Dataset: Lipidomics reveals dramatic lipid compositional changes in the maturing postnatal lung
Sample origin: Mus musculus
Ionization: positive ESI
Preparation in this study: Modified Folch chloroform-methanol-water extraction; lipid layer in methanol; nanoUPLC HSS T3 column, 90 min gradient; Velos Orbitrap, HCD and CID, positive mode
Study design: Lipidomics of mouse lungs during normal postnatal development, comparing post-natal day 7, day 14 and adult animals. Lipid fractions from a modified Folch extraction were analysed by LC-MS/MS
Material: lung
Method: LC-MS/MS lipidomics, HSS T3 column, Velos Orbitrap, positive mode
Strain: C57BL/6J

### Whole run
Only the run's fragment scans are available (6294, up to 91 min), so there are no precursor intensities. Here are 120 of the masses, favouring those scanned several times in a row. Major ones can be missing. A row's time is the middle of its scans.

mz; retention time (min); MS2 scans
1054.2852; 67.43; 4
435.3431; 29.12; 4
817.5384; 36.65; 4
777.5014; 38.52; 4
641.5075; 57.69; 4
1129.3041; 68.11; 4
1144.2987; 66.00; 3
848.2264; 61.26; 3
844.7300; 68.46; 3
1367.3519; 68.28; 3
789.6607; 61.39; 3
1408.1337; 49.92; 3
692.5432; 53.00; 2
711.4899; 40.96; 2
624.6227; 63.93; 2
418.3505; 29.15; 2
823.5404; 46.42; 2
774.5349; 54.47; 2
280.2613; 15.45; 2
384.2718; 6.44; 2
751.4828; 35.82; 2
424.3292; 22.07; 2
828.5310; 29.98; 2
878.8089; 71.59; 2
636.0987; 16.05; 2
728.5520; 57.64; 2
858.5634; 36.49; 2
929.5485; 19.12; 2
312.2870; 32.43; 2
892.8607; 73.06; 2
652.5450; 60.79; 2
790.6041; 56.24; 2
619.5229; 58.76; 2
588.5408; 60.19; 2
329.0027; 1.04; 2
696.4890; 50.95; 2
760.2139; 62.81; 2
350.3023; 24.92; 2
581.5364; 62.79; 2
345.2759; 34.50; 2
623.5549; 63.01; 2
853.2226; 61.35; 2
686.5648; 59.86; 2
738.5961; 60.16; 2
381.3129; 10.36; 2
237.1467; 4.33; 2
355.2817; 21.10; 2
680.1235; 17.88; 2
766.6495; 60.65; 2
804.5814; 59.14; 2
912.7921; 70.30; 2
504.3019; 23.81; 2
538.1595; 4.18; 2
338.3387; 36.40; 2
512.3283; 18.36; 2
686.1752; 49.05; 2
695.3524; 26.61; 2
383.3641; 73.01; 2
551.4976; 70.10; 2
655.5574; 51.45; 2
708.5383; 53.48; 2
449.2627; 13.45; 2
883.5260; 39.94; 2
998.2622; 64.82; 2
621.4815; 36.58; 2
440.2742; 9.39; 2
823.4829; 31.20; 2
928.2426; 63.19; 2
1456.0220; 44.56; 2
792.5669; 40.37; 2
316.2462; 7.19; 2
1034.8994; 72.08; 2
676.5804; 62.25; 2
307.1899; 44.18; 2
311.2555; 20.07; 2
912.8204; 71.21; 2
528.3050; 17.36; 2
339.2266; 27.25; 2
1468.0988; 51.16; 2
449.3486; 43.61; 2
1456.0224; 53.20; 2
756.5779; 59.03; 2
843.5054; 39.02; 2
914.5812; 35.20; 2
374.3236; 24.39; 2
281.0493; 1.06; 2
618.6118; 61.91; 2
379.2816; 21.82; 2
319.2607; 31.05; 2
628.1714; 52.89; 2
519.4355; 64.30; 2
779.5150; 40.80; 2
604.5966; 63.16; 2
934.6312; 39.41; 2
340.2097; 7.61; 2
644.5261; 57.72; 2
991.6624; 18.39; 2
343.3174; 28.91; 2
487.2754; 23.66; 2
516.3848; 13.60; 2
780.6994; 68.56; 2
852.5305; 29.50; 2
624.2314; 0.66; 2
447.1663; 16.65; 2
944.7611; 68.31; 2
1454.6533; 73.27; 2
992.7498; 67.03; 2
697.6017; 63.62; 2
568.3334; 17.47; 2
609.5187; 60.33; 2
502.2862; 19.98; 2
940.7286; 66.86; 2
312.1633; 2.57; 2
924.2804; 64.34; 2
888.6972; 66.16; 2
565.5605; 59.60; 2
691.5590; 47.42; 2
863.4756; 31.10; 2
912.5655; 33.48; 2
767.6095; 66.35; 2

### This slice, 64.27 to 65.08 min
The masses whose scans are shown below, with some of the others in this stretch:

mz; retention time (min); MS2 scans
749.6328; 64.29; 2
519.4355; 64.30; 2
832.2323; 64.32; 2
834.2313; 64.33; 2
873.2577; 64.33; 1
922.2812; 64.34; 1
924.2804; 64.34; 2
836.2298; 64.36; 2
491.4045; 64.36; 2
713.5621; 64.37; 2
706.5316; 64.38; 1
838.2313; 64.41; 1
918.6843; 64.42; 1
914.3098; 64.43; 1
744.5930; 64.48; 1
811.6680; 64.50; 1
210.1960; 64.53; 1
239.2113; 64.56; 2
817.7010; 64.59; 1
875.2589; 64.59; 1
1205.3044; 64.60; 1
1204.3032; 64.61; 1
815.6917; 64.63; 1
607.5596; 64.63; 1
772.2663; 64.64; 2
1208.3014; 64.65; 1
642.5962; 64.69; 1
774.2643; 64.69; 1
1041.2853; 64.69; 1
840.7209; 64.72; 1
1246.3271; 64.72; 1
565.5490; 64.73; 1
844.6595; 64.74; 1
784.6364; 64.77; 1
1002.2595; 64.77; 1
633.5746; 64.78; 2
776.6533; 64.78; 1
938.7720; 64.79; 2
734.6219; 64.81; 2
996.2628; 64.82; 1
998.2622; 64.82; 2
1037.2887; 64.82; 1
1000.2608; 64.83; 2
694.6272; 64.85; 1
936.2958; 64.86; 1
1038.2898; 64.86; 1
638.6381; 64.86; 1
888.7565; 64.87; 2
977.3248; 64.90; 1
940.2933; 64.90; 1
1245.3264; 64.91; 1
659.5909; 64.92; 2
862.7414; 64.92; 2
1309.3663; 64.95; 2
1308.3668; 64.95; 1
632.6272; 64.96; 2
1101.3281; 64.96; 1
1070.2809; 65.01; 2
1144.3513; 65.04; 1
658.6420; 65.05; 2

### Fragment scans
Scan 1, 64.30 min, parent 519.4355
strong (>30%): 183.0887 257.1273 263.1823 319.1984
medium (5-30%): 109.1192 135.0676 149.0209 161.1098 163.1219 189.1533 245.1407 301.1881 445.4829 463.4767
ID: The ion is C33H59O4+. A better scan would help confirm this. Much of the strong signal is not assigned to this ion.

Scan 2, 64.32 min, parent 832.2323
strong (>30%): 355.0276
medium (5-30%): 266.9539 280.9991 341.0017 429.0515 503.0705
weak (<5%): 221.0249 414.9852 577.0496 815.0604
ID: Reads as siloxane background ion. A better scan would help confirm this. Estimated probability 0.93.

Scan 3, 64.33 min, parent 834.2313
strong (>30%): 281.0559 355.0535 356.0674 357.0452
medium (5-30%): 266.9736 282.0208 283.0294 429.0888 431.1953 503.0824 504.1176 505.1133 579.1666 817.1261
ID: Reads as siloxane background ion. A better scan would help confirm this. Estimated probability 0.93.

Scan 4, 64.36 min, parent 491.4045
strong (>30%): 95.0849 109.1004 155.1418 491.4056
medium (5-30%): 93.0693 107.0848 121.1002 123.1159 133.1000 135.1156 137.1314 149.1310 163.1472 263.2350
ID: The ion is C31H55O4+. Estimated probability 0.98. Class: Glycerolipids.
Peak assignments:
- m/z 93.0693 C7H9+
- m/z 95.0849 C7H11+
- m/z 107.0848 C8H11+
- m/z 109.1004 C8H13+
- m/z 121.1002 C9H13+
- m/z 123.1159 C9H15+
- m/z 133.1000 C10H13+
- m/z 135.1156 C10H15+
- m/z 137.1314 C10H17+
- m/z 149.1310 C11H17+
- m/z 155.1418 C10H19O+
- m/z 163.1472 C12H19+
- m/z 263.2350 C18H31O+
- m/z 491.4056 C31H55O4+ precursor

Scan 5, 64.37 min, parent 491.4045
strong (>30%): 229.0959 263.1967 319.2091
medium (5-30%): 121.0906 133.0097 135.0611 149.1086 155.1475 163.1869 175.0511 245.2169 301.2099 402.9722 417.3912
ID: The ion is C31H55O4+. A better scan would help confirm this. Much of the strong signal is not assigned to this ion.

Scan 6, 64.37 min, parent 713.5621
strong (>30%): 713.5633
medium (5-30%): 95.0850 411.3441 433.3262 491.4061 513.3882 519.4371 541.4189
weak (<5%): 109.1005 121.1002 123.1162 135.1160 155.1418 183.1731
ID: Ion formula probably C43H78NaO6+.
Peak assignments:
- m/z 95.0850 C7H11+
- m/z 109.1005 C8H13+
- m/z 121.1002 C9H13+
- m/z 123.1162 C9H15+
- m/z 135.1160 C10H15+
- m/z 155.1418 C10H19O+
- m/z 183.1731 C12H23O+
- m/z 411.3441 C25H47O4+
- m/z 433.3262 C25H46NaO4+
- m/z 513.3882 C31H54NaO4+
- m/z 541.4189 C33H58NaO4+ (C10H20O2 lost)
- m/z 713.5633 C43H78NaO6+ precursor

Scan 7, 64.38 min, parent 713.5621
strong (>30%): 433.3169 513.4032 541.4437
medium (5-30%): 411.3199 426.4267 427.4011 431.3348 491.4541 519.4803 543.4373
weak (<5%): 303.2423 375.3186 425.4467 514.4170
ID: The ion is C43H78NaO6+. A better scan would help confirm this.

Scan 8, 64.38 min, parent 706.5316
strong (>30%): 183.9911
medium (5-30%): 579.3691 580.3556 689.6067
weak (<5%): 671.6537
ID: Ion formula probably C38H77NO8P+. Estimated probability 0.74. Class: Glycerophospholipids.
Peak assignments:
- m/z 183.9911 C7H5O4P+•

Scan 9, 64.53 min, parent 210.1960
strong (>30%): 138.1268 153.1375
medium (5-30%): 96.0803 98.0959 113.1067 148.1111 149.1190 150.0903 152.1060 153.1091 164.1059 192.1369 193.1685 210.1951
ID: By mass alone: 153.1375 C9H17N2+, 138.1268 C9H16N+, 113.1067 C6H13N2+, 98.0959 C6H12N+, 96.0803 C6H10N+.

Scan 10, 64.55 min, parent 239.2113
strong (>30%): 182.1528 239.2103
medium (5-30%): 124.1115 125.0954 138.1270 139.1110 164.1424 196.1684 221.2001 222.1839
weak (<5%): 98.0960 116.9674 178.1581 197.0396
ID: By mass alone: 164.1424 C11H18N+, 139.1110 C9H15O+, 138.1270 C9H16N+, 125.0954 C8H13O+, 124.1115 C8H14N+, 98.0960 C6H12N+.

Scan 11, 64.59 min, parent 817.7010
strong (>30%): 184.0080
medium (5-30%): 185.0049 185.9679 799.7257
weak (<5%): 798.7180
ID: Ion formula probably C47H96N2O6P+. The selected precursor is its M+2 isotope peak.

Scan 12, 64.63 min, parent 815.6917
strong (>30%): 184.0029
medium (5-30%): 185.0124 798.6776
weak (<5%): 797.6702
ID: Ion formula probably C47H96N2O6P+. A better scan would help confirm this.

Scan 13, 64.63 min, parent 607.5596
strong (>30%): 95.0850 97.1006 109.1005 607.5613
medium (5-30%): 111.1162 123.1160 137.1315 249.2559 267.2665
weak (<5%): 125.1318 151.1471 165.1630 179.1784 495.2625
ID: The ion is C39H75O4+. Estimated probability 1.00. Class: Glycerolipids.
Peak assignments:
- m/z 95.0850 C7H11+
- m/z 97.1006 C7H13+
- m/z 109.1005 C8H13+
- m/z 111.1162 C8H15+
- m/z 123.1160 C9H15+
- m/z 125.1318 C9H17+
- m/z 137.1315 C10H17+
- m/z 151.1471 C11H19+
- m/z 165.1630 C12H21+
- m/z 249.2559 C18H33+
- m/z 267.2665 C18H35O+
- m/z 607.5613 C39H75O4+ precursor

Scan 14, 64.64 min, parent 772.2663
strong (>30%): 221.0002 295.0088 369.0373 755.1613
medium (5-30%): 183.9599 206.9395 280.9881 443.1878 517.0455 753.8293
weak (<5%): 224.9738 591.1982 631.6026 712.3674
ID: Reads as siloxane background ion. A better scan would help confirm this. Estimated probability 0.93.

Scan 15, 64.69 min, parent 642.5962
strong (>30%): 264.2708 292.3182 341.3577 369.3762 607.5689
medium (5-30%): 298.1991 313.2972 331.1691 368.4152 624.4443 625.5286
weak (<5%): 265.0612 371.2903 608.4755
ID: Ion formula probably C39H80NO5+.

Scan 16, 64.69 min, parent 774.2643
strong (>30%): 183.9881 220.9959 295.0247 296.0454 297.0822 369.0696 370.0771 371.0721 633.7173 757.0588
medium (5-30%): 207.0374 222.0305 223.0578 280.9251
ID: Reads as siloxane background ion. A better scan would help confirm this. Estimated probability 0.93.

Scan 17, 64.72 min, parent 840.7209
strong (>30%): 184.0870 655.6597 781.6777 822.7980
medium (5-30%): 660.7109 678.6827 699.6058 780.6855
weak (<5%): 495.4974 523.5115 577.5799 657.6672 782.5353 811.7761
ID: Ion formula probably C50H98NO8+.

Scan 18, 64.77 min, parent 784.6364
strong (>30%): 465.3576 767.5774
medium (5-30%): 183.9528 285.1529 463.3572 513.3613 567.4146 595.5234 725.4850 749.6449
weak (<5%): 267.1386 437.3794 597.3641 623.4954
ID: Ion formula probably C49H86NO6+. A better scan would help confirm this.

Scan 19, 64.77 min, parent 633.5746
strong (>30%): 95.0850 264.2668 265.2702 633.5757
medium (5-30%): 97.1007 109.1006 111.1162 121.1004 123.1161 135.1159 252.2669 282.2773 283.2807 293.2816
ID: By mass alone: 135.1159 C10H15+, 123.1161 C9H15+, 121.1004 C9H13+, 111.1162 C8H15+, 109.1006 C8H13+, 97.1007 C7H13+, 95.0850 C7H11+.

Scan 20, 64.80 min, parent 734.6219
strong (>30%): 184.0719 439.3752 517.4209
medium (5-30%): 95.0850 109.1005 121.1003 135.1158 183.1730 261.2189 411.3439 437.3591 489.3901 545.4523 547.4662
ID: Lipid: TG 42:3 (C45H80O6, [M+NH4]+).
Peak assignments:
- m/z 95.0850 C7H11+
- m/z 109.1005 C8H13+
- m/z 121.1003 C9H13+
- m/z 135.1158 C10H15+
- m/z 183.1730 C12H23O+
- m/z 261.2189 C18H29O+
- m/z 411.3439 C25H47O4+
- m/z 437.3591 C27H49O4+
- m/z 439.3752 C27H51O4+
- m/z 489.3901 C31H53O4+
- m/z 517.4209 C33H57O4+
- m/z 545.4523 C35H61O4+ (C10H23NO2 lost)
- m/z 547.4662 C35H63O4+ (C10H21NO2 lost)

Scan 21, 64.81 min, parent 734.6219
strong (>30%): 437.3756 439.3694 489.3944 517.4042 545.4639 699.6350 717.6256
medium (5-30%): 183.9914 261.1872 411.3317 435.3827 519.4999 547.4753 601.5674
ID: Ion formula probably C45H84NO6+.

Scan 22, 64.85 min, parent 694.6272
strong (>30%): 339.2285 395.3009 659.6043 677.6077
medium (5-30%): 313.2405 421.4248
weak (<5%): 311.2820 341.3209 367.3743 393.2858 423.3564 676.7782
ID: Ion formula probably C43H84NO5+. A better scan would help confirm this.

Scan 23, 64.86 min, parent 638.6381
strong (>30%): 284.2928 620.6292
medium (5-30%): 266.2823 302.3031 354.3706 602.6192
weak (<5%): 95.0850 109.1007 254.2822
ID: Likely the lipid Cer 41:0;O2 (C41H83NO3, [M+H]+). Estimated probability 0.82.
Peak assignments:
- m/z 266.2823 C18H36N+
- m/z 284.2928 C18H38NO+
- m/z 302.3031 C18H40NO2+
- m/z 354.3706 C23H48NO+
- m/z 602.6192 C41H80NO+ (2 H2O lost)
- m/z 620.6292 C41H82NO2+ (H2O lost)

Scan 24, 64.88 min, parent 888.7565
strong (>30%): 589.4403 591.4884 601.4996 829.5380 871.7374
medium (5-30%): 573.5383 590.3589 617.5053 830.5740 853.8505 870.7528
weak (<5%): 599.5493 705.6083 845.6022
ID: [M+NH4]+ of C55H98O7; a weak lead is CCCCCCCCCCCCCCCCCCCC(=O)OCC1OC(OC2CCC3(C)C(=CCC4C3CCC3(C)C(C(C)CCC(CC)C(C)C)CCC43)C2)C(O)C(O)C1O or something close to it.

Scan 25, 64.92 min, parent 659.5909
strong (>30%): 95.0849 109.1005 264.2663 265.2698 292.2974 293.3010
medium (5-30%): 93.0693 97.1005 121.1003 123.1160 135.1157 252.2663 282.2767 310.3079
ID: By mass alone: 135.1157 C10H15+, 123.1160 C9H15+, 121.1003 C9H13+, 109.1005 C8H13+, 97.1005 C7H13+, 95.0849 C7H11+, 93.0693 C7H9+.

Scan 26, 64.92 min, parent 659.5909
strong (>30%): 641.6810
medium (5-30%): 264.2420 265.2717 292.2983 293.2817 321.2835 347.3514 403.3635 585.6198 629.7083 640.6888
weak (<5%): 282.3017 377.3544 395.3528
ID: Ion formula probably C43H79O4+. Much of the strong signal is not assigned to this ion.

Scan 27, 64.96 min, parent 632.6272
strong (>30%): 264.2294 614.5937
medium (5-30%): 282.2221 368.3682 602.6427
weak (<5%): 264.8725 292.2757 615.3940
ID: Likely the lipid Cer 42:1;O2 (C42H83NO3, [M+H-H2O]+). A better scan would help confirm this. Estimated probability 0.77.
Peak assignments:
- m/z 264.2294 C17H30NO+
- m/z 614.5937 C42H78O2+•

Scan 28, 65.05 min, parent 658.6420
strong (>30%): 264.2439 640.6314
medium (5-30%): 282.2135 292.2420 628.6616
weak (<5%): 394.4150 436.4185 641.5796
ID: The ion is C44H84NO2+. A better scan would help confirm this.

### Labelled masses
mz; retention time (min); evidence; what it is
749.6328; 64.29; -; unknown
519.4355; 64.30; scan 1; probably C33H59O4+ (the spectrum may be mixed)
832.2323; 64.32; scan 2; probably a siloxane background ion
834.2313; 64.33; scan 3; probably a siloxane background ion
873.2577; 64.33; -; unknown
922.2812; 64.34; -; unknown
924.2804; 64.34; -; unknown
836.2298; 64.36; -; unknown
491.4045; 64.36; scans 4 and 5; C31H55O4+
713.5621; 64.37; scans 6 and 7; tentatively C43H78NaO6+
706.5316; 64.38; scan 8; tentatively C38H77NO8P+
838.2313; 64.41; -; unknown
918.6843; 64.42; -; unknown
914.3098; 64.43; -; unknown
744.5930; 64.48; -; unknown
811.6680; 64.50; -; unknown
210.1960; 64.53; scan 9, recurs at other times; unknown (perhaps background, or a peak's tail)
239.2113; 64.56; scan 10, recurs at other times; unknown (perhaps background, or a peak's tail)
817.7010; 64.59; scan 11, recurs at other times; perhaps an isotope peak of C47H96N2O6P+ (perhaps background, or a peak's tail)
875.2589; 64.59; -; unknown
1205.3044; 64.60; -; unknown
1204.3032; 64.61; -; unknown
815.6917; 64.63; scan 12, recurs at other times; tentatively C47H96N2O6P+ (perhaps background, or a peak's tail)
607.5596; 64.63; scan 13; C39H75O4+
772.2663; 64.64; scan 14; probably a siloxane background ion
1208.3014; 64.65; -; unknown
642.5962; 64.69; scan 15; tentatively C39H80NO5+
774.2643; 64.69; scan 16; probably a siloxane background ion
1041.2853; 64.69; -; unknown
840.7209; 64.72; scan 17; tentatively C50H98NO8+
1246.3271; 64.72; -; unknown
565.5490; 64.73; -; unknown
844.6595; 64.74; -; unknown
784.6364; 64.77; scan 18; tentatively C49H86NO6+
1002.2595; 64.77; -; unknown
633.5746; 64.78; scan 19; unknown
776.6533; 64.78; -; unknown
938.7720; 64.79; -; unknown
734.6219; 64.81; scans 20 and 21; TG 42:3, C45H80O6 [M+NH4]+
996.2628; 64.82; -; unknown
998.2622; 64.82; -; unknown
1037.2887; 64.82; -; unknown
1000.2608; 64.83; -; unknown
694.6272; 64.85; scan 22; tentatively C43H84NO5+
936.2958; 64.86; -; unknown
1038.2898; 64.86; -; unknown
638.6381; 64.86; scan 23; likely Cer 41:0;O2, C41H83NO3 [M+H]+
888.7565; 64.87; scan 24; tentatively CCCCCCCCCCCCCCCCCCCC(=O)OCC1OC(OC2CCC3(C)C(=CCC4C3CCC3(C)C(C(C)CCC(CC)C(C)C)CCC43)C2)C(O)C(O)C1O or an isomer, C55H98O7 [M+NH4]+
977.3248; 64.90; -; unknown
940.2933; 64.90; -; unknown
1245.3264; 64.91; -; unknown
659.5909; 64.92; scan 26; tentatively C43H79O4+ (the spectrum may be mixed)
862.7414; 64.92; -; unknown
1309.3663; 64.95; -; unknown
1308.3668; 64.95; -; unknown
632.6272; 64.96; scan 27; likely Cer 42:1;O2, C42H83NO3 [M+H-H2O]+
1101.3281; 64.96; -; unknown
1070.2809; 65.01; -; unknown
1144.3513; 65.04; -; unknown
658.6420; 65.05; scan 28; probably C44H84NO2+